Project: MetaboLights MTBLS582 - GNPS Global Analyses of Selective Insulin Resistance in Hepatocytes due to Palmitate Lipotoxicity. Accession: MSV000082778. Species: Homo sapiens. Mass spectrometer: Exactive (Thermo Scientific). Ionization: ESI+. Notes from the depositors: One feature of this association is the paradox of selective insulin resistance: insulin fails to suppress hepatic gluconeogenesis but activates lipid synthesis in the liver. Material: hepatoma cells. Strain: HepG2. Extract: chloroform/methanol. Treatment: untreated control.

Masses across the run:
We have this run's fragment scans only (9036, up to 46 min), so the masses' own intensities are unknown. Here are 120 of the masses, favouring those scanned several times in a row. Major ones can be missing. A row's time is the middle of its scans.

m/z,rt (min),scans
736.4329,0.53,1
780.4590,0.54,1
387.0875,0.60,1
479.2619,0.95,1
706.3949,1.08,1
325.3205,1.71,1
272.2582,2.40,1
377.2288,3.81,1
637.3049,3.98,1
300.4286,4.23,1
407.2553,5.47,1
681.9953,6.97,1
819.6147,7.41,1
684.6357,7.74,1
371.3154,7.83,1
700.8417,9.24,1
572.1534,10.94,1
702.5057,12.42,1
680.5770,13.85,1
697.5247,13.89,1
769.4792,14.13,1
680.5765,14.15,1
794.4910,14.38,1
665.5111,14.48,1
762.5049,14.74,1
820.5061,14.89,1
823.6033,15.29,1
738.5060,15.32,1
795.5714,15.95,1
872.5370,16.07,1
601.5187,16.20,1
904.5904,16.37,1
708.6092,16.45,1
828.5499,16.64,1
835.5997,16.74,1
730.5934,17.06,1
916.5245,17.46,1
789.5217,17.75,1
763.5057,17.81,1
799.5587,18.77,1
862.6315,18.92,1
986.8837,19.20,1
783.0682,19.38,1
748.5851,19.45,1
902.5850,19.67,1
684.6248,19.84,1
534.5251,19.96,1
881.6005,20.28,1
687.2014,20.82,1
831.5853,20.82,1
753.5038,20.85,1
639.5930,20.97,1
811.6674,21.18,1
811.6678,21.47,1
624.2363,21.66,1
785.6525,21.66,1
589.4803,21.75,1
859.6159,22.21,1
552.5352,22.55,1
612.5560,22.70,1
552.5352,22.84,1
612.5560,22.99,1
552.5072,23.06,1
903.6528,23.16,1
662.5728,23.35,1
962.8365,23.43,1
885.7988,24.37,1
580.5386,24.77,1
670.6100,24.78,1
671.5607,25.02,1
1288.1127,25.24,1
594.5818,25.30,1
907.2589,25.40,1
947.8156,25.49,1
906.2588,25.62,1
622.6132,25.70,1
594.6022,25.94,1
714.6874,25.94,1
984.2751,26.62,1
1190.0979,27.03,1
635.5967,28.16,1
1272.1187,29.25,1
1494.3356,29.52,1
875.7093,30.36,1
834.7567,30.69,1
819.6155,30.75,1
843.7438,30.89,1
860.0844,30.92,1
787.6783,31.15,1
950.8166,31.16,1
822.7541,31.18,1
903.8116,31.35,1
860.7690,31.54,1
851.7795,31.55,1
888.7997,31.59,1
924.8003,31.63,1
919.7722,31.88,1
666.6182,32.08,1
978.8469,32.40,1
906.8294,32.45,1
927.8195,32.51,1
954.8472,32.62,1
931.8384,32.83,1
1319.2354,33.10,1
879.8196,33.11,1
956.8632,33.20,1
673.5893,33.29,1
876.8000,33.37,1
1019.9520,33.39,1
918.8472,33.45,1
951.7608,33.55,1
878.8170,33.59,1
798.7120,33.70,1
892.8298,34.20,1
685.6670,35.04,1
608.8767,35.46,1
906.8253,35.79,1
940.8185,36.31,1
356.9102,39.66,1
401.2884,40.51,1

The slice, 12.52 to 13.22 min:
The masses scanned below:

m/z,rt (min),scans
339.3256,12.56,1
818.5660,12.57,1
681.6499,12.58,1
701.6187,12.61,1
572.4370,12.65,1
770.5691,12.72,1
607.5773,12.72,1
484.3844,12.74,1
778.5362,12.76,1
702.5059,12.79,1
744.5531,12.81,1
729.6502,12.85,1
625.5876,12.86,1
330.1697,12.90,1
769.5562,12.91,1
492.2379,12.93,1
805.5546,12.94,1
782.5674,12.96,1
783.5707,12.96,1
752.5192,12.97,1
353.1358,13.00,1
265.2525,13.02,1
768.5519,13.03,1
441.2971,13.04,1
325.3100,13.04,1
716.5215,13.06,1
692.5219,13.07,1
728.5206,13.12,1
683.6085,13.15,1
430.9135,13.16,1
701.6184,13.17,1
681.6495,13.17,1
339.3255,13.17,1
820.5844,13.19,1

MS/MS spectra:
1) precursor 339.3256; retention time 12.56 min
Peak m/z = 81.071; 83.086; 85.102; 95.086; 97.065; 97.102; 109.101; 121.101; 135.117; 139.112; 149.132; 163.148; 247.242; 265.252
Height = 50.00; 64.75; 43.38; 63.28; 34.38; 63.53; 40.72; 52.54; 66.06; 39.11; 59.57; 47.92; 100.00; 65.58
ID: Composition C22H43O2+; not identified further. Class: Fatty Acyls.
Peak formulas, by exact mass: 81.071: C6H9+ | 83.086: C6H11+ | 85.102: C6H13+ | 95.086: C7H11+ | 97.065: C6H9O+ | 97.102: C7H13+ | 109.101: C8H13+ | 121.101: C9H13+ | 135.117: C10H15+ | 139.112: C9H15O+ | 149.132: C11H17+ | 163.148: C12H19+

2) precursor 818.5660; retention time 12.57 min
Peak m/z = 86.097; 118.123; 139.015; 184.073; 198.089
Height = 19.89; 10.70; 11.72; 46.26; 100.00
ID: Fragments with one fitting formula: 118.123 C6H16NO+, 86.097 C5H12N+.

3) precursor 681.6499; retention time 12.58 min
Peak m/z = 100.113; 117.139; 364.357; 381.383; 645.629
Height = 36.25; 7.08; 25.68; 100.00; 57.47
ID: Composition C42H85N2O4+; not identified further.

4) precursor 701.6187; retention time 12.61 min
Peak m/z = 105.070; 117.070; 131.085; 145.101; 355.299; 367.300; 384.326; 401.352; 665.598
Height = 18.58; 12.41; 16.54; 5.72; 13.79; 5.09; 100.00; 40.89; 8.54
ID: Ion formula probably C44H81N2O4+. Class: Fatty Acyls.
Chance of each structure for C44H80N2O4 [M+H]+: CCCCCCC(O)CCCCCCCCCCC(=O)NCc1cccc(CNC(=O)CCCCCCCCCCC(O)CCCCCC)c1 (0.33) | not listed (0.67)
Peak formulas, by exact mass: 105.070: C8H9+ | 117.070: C9H9+ | 131.085: C10H11+ | 145.101: C11H13+ | 367.300: C26H39O+

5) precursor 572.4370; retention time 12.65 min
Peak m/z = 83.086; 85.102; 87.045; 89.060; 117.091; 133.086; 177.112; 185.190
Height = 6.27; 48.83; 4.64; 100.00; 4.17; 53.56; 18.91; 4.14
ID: [M+NH4]+ of C28H58O10; a weak lead is CCCCCCCCCCOCCOCCOCCOCCOCCOCCOCCOCCOCCO or something close to it. Class: Organooxygen compounds.
Chance of each structure for C28H58O10 [M+NH4]+: CCCCCCCCCCOCCOCCOCCOCCOCCOCCOCCOCCOCCO (0.32) | CC(C)CCCCCCCOCCOCCOCCOCCOCCOCCOCCOCCOCCO (0.04) | not listed (0.64)
Peak formulas, by exact mass: 83.086: C6H11+ | 85.102: C6H13+ | 87.045: C4H7O2+ | 89.060: C4H9O2+ | 117.091: C6H13O2+ | 133.086: C6H13O3+ | 177.112: C8H17O4+

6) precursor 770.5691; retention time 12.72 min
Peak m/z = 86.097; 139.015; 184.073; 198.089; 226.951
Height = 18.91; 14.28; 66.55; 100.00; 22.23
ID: Ion formula probably C43H81NO8P+.
Peak formulas, by exact mass: 86.097: C5H12N+ | 139.015: C3H8O4P+ | 184.073: C5H15NO4P+ | 198.089: C6H17NO4P+

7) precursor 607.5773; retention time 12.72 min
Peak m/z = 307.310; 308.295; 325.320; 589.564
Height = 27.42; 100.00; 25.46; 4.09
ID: Ion formula probably C38H75N2O3+. This ion alone may not settle the call.

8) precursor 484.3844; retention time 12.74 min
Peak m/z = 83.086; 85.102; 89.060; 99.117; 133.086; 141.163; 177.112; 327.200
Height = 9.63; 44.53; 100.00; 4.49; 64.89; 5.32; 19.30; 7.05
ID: [M+NH4]+ of C24H50O8; a weak lead is CCCCCCCCCCOCCOCCOCCOCCOCCOCCOCCO or something close to it. Class: Organooxygen compounds.
Peak formulas, by exact mass: 83.086: C6H11+ | 85.102: C6H13+ | 89.060: C4H9O2+ | 99.117: C7H15+ | 133.086: C6H13O3+ | 141.163: C10H21+ | 177.112: C8H17O4+

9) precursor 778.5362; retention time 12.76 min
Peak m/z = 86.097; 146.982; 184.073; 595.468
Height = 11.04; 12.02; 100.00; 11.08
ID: Composition C42H78NNaO8P+; not identified further. Class: Glycerophospholipids.
Peak formulas, by exact mass: 86.097: C5H12N+ | 146.982: C2H5NaO4P+

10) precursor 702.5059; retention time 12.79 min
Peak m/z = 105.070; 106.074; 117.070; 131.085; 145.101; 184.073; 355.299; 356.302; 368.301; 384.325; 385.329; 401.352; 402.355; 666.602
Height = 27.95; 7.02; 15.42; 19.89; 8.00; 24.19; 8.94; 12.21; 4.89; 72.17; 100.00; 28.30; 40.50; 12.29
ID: Fragments with one fitting formula: 131.085 C10H11+, 117.070 C9H9+, 105.070 C8H9+.

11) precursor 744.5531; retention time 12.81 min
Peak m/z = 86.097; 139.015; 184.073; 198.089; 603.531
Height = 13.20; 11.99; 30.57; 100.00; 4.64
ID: Ion C41H79NO8P+, likely [M+H]+ of C41H78NO8P; structure open.
Peak formulas, by exact mass: 86.097: C5H12N+ | 139.015: C3H8O4P+ | 184.073: C5H15NO4P+ | 198.089: C6H17NO4P+

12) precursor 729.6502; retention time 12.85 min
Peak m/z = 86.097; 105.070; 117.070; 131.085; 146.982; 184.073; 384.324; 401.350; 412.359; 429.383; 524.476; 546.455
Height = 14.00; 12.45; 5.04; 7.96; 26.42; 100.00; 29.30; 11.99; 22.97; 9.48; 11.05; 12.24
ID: Fragments with one fitting formula: 117.070 C9H9+, 105.070 C8H9+, 86.097 C5H12N+.

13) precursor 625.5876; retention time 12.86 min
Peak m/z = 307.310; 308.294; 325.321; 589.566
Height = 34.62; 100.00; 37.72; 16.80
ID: Composition C38H77N2O4+; not identified further.

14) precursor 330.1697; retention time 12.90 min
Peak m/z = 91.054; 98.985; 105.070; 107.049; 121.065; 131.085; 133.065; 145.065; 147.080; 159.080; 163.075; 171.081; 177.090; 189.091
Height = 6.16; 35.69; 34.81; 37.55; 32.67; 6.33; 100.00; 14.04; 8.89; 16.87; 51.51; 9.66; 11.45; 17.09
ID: [M+NH4]+ of C19H20O4; a weak lead is c1cc(OCC2CO2)ccc1Cc1ccc(OCC2CO2)cc1 or something close to it. Class: Benzene and substituted derivatives.
Chance of each structure for C19H20O4 [M+NH4]+: c1cc(OCC2CO2)ccc1Cc1ccc(OCC2CO2)cc1 (0.15) | c1ccc(OCC2CO2)c(Cc2ccccc2OCC2CO2)c1 (0.12) | c1ccc(OCC2CO2)c(Cc2ccc(OCC3CO3)cc2)c1 (0.07) | not listed (0.66)
Peak formulas, by exact mass: 91.054: C7H7+ | 105.070: C8H9+ | 107.049: C7H7O+ | 121.065: C8H9O+ | 131.085: C10H11+ | 133.065: C9H9O+ | 145.065: C10H9O+ | 159.080: C11H11O+ | 163.075: C10H11O2+ | 171.081: C12H11O+ | 189.091: C12H13O2+

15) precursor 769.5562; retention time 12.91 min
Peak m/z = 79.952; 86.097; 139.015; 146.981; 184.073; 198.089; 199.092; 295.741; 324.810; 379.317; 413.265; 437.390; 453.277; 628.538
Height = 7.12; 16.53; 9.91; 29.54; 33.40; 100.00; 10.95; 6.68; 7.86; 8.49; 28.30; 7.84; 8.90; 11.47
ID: Precursor loses C2H8NO4P to 628.538. Fragments with one fitting formula: 86.097 C5H12N+.

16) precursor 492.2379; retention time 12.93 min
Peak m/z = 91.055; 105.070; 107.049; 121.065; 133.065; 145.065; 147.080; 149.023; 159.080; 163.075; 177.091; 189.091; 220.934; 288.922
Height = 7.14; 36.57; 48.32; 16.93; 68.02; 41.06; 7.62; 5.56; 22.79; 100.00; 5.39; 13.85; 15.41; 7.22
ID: Ion C29H34NO6+, likely [M+NH4]+ of C29H30O6; structure open. Class: Benzene and substituted derivatives.
Chance of each structure for C29H30O6 [M+NH4]+: c1ccc(OCC2CO2)c(Cc2cccc(Cc3ccccc3OCC3CO3)c2OCC2CO2)c1 (0.09) | CC(c1ccc(OCC2CO2)cc1)(c1ccc(OCC2CO2)cc1)c1ccc(OCC2CO2)cc1 (0.06) | c1cc(OCC2CO2)ccc1Cc1ccc(Cc2ccc(OCC3CO3)cc2)c(OCC2CO2)c1 (0.04) | not listed (0.81)
Peak formulas, by exact mass: 91.055: C7H7+ | 105.070: C8H9+ | 107.049: C7H7O+ | 121.065: C8H9O+ | 133.065: C9H9O+ | 145.065: C10H9O+ | 159.080: C11H11O+ | 163.075: C10H11O2+ | 177.091: C11H13O2+

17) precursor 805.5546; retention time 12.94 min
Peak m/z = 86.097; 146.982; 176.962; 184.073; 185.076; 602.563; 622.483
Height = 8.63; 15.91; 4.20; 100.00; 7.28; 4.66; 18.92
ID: Probably PC 38:7, C46H78NO8P, as [M+H]+. The selected precursor is its M+1 isotope peak.

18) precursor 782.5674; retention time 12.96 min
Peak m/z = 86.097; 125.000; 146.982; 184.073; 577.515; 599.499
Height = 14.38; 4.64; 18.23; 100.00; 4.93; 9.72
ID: Composition C42H82NNaO8P+; not identified further.
Peak formulas, by exact mass: 86.097: C5H12N+ | 146.982: C2H5NaO4P+

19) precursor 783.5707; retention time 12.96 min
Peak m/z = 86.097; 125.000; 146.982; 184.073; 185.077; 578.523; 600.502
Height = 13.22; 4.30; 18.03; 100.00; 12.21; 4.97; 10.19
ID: Composition C42H82NNaO8P+; not identified further. Class: Glycerophospholipids. The selected precursor is its M+1 isotope peak.

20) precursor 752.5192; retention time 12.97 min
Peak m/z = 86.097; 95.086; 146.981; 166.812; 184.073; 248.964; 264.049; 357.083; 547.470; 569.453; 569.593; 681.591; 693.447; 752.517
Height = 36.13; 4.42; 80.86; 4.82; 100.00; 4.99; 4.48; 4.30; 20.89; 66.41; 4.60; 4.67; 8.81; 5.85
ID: Ion formula probably C40H76NNaO8P+. Class: Glycerophospholipids.
Peak formulas, by exact mass: 86.097: C5H12N+ | 95.086: C7H11+ | 146.981: C2H5NaO4P+ | 547.470: C33H64NaO4+ | 693.447: C37H67NaO8P+ (C3H9N lost) | 752.517: C40H76NNaO8P+ (precursor)

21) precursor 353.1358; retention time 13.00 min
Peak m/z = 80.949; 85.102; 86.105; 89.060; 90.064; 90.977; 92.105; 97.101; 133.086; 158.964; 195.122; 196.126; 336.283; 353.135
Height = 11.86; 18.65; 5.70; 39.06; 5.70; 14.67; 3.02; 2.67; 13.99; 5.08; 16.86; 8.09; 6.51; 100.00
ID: Fragments with one fitting formula: 133.086 C6H13O3+, 97.101 C7H13+, 89.060 C4H9O2+, 85.102 C6H13+.

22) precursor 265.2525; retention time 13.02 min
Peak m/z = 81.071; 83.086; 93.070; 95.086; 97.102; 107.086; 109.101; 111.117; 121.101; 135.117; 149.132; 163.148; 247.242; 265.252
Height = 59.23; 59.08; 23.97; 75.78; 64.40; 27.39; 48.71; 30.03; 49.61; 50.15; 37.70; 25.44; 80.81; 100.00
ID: Composition C18H33O+; not identified further.
Peak formulas, by exact mass: 81.071: C6H9+ | 83.086: C6H11+ | 93.070: C7H9+ | 95.086: C7H11+ | 97.102: C7H13+ | 107.086: C8H11+ | 109.101: C8H13+ | 111.117: C8H15+ | 121.101: C9H13+ | 135.117: C10H15+ | 149.132: C11H17+ | 163.148: C12H19+ | 265.252: C18H33O+ (precursor)

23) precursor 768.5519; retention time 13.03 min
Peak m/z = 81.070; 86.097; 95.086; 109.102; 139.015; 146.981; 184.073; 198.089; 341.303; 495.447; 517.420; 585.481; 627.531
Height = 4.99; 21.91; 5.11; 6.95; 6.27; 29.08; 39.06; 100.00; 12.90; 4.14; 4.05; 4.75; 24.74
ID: Ion formula probably C43H79NO8P+.
Peak formulas, by exact mass: 81.070: C6H9+ | 86.097: C5H12N+ | 95.086: C7H11+ | 109.102: C8H13+ | 139.015: C3H8O4P+ | 198.089: C10H14O4+•

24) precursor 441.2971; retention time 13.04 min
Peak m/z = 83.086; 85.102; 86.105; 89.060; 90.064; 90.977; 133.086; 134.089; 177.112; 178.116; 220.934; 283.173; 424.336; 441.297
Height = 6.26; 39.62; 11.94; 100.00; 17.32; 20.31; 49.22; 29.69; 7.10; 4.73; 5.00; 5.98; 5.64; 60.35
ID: [M+Na]+ of C26H42O4; a weak lead is Diisononyl phthalate, CC(C)CCCCCCOC(=O)c1ccccc1C(=O)OCCCCCCC(C)C or something close to it.
Chance of each structure for C26H42O4 [M+Na]+: Diisononyl phthalate, CC(C)CCCCCCOC(=O)c1ccccc1C(=O)OCCCCCCC(C)C (0.12) | not listed (0.88)
Peak formulas, by exact mass: 83.086: C6H11+ | 85.102: C6H13+ | 441.297: C26H42NaO4+ (precursor)

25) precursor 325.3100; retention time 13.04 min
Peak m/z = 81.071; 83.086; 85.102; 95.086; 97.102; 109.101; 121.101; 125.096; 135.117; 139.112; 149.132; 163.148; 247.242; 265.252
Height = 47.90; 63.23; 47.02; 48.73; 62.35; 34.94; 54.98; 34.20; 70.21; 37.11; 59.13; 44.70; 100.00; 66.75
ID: Composition C21H41O2+; not identified further. Class: Fatty Acyls.
Peak formulas, by exact mass: 81.071: C6H9+ | 83.086: C6H11+ | 85.102: C6H13+ | 95.086: C7H11+ | 97.102: C7H13+ | 109.101: C8H13+ | 121.101: C9H13+ | 125.096: C8H13O+ | 135.117: C10H15+ | 139.112: C9H15O+ | 149.132: C11H17+ | 163.148: C12H19+

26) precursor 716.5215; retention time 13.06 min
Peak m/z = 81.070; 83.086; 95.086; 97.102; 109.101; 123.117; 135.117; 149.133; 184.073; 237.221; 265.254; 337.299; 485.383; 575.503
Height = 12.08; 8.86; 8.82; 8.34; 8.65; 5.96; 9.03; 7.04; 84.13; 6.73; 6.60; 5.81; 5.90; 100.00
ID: Composition C39H75NO8P+; not identified further.

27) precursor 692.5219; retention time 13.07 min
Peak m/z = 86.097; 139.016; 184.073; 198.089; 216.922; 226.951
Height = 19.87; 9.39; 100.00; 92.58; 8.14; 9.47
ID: Level 3: PC 29:0 | C37H74NO8P | [M+H]+.
Peak formulas, by exact mass: 86.097: C5H12N+ | 139.016: C3H8O4P+ | 184.073: C5H15NO4P+ | 198.089: C10H14O4+•

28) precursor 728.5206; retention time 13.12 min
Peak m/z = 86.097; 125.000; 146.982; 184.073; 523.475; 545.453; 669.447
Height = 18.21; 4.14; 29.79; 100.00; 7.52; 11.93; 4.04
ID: Ion formula probably C38H76NNaO8P+. Class: Glycerophospholipids.
Peak formulas, by exact mass: 86.097: C5H12N+ | 146.982: C2H5NaO4P+ | 523.475: C33H63O4+ | 669.447: C35H67NaO8P+ (C3H9N lost)

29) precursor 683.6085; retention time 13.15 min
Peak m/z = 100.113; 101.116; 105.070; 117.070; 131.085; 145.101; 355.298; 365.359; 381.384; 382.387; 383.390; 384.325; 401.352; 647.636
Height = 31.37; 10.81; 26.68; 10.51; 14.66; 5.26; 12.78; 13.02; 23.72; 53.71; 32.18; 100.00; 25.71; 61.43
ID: Precursor loses HCl to 647.636. Fragments with one fitting formula: 117.070 C9H9+, 105.070 C8H9+, 100.113 C6H14N+.

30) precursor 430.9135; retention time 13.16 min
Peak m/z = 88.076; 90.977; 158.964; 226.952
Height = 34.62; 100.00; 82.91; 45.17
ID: Reads as salt cluster ion.

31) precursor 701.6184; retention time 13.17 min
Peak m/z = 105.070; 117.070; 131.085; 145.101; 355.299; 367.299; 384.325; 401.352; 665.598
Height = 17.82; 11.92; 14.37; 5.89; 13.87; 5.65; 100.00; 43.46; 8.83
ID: Ion formula probably C44H81N2O4+. Class: Fatty Acyls.
Chance of each structure for C44H80N2O4 [M+H]+: CCCCCCC(O)CCCCCCCCCCC(=O)NCc1cccc(CNC(=O)CCCCCCCCCCC(O)CCCCCC)c1 (0.33) | not listed (0.67)
Peak formulas, by exact mass: 105.070: C8H9+ | 117.070: C9H9+ | 131.085: C10H11+ | 145.101: C11H13+ | 665.598: C44H77N2O2+ (2 H2O lost)

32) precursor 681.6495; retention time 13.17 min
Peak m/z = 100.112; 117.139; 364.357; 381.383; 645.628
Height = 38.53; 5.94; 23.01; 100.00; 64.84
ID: Fragments with one fitting formula: 117.139 C6H17N2+, 100.112 C6H14N+.

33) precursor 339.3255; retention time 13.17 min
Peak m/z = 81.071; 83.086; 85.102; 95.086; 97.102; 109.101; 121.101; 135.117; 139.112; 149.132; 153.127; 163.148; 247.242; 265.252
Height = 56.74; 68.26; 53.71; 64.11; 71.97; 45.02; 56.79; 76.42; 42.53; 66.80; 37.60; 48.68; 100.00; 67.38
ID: Composition C22H43O2+; not identified further. Class: Fatty Acyls.
Peak formulas, by exact mass: 81.071: C6H9+ | 83.086: C6H11+ | 85.102: C6H13+ | 95.086: C7H11+ | 97.102: C7H13+ | 109.101: C8H13+ | 121.101: C9H13+ | 135.117: C10H15+ | 139.112: C9H15O+ | 149.132: C11H17+ | 153.127: C10H17O+ | 163.148: C12H19+

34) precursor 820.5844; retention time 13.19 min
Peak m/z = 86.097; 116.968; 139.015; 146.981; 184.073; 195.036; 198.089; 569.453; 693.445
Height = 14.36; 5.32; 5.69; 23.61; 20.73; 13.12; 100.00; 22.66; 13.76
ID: Ion formula probably C47H83NO8P+.
Peak formulas, by exact mass: 86.097: C5H12N+ | 139.015: C3H8O4P+ | 198.089: C10H14O4+•

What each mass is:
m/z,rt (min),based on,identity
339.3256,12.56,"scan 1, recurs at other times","C22H43O2+ (perhaps background, or a peak's tail)"
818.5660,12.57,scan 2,no label
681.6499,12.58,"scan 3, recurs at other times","probably C42H85N2O4+ (perhaps background, or a peak's tail)"
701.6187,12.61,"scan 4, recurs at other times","tentatively C44H81N2O4+ (perhaps background, or a peak's tail)"
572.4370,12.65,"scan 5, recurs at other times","tentatively CCCCCCCCCCOCCOCCOCCOCCOCCOCCOCCOCCOCCO or an isomer, C28H58O10 [M+NH4]+, usually a lab contaminant (perhaps background, or a peak's tail)"
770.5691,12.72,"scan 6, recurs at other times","tentatively C43H81NO8P+ (perhaps background, or a peak's tail)"
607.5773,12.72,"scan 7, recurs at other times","tentatively C38H75N2O3+ (perhaps background, or a peak's tail)"
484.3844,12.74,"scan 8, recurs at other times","tentatively CCCCCCCCCCOCCOCCOCCOCCOCCOCCOCCO or an isomer, C24H50O8 [M+NH4]+, usually a lab contaminant (perhaps background, or a peak's tail)"
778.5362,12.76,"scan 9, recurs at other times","C42H78NNaO8P+ (perhaps background, or a peak's tail)"
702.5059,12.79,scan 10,no label
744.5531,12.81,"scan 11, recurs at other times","probably C41H78NO8P [M+H]+ (perhaps background, or a peak's tail)"
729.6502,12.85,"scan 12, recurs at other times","no label (perhaps background, or a peak's tail)"
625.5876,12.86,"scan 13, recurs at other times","probably C38H77N2O4+ (perhaps background, or a peak's tail)"
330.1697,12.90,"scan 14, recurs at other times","tentatively c1cc(OCC2CO2)ccc1Cc1ccc(OCC2CO2)cc1 or an isomer, C19H20O4 [M+NH4]+, usually a lab contaminant (perhaps background, or a peak's tail)"
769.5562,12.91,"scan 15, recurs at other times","no label (perhaps background, or a peak's tail)"
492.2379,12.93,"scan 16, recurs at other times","probably C29H30O6 [M+NH4]+ (perhaps background, or a peak's tail)"
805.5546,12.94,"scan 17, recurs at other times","perhaps an isotope peak of C46H79NO8P+ (perhaps background, or a peak's tail)"
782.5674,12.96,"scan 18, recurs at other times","C42H82NNaO8P+ (perhaps background, or a peak's tail)"
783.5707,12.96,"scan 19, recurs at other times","perhaps an isotope peak of C42H82NNaO8P+ (perhaps background, or a peak's tail)"
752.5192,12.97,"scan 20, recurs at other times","tentatively C40H76NNaO8P+ (perhaps background, or a peak's tail)"
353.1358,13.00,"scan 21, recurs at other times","no label (perhaps background, or a peak's tail)"
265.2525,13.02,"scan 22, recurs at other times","C18H33O+ (perhaps background, or a peak's tail)"
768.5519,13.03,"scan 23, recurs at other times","tentatively C43H79NO8P+ (perhaps background, or a peak's tail)"
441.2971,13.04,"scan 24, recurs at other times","tentatively Diisononyl phthalate or an isomer, C26H42O4 [M+Na]+, usually a lab contaminant (perhaps background, or a peak's tail)"
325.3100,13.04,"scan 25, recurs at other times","C21H41O2+ (perhaps background, or a peak's tail)"
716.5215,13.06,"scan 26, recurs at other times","probably C39H75NO8P+ (perhaps background, or a peak's tail)"
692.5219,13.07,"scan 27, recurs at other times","PC 29:0, C37H74NO8P [M+H]+ (perhaps background, or a peak's tail)"
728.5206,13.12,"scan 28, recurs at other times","tentatively C38H76NNaO8P+ (perhaps background, or a peak's tail)"
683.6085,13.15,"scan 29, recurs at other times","no label (perhaps background, or a peak's tail)"
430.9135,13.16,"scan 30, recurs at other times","probably a salt cluster ion (perhaps background, or a peak's tail)"
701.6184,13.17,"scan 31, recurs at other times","tentatively C44H81N2O4+ (perhaps background, or a peak's tail)"
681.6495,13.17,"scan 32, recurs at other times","no label (perhaps background, or a peak's tail)"
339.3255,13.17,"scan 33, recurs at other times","C22H43O2+ (perhaps background, or a peak's tail)"
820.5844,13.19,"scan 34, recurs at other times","tentatively C47H83NO8P+ (perhaps background, or a peak's tail)"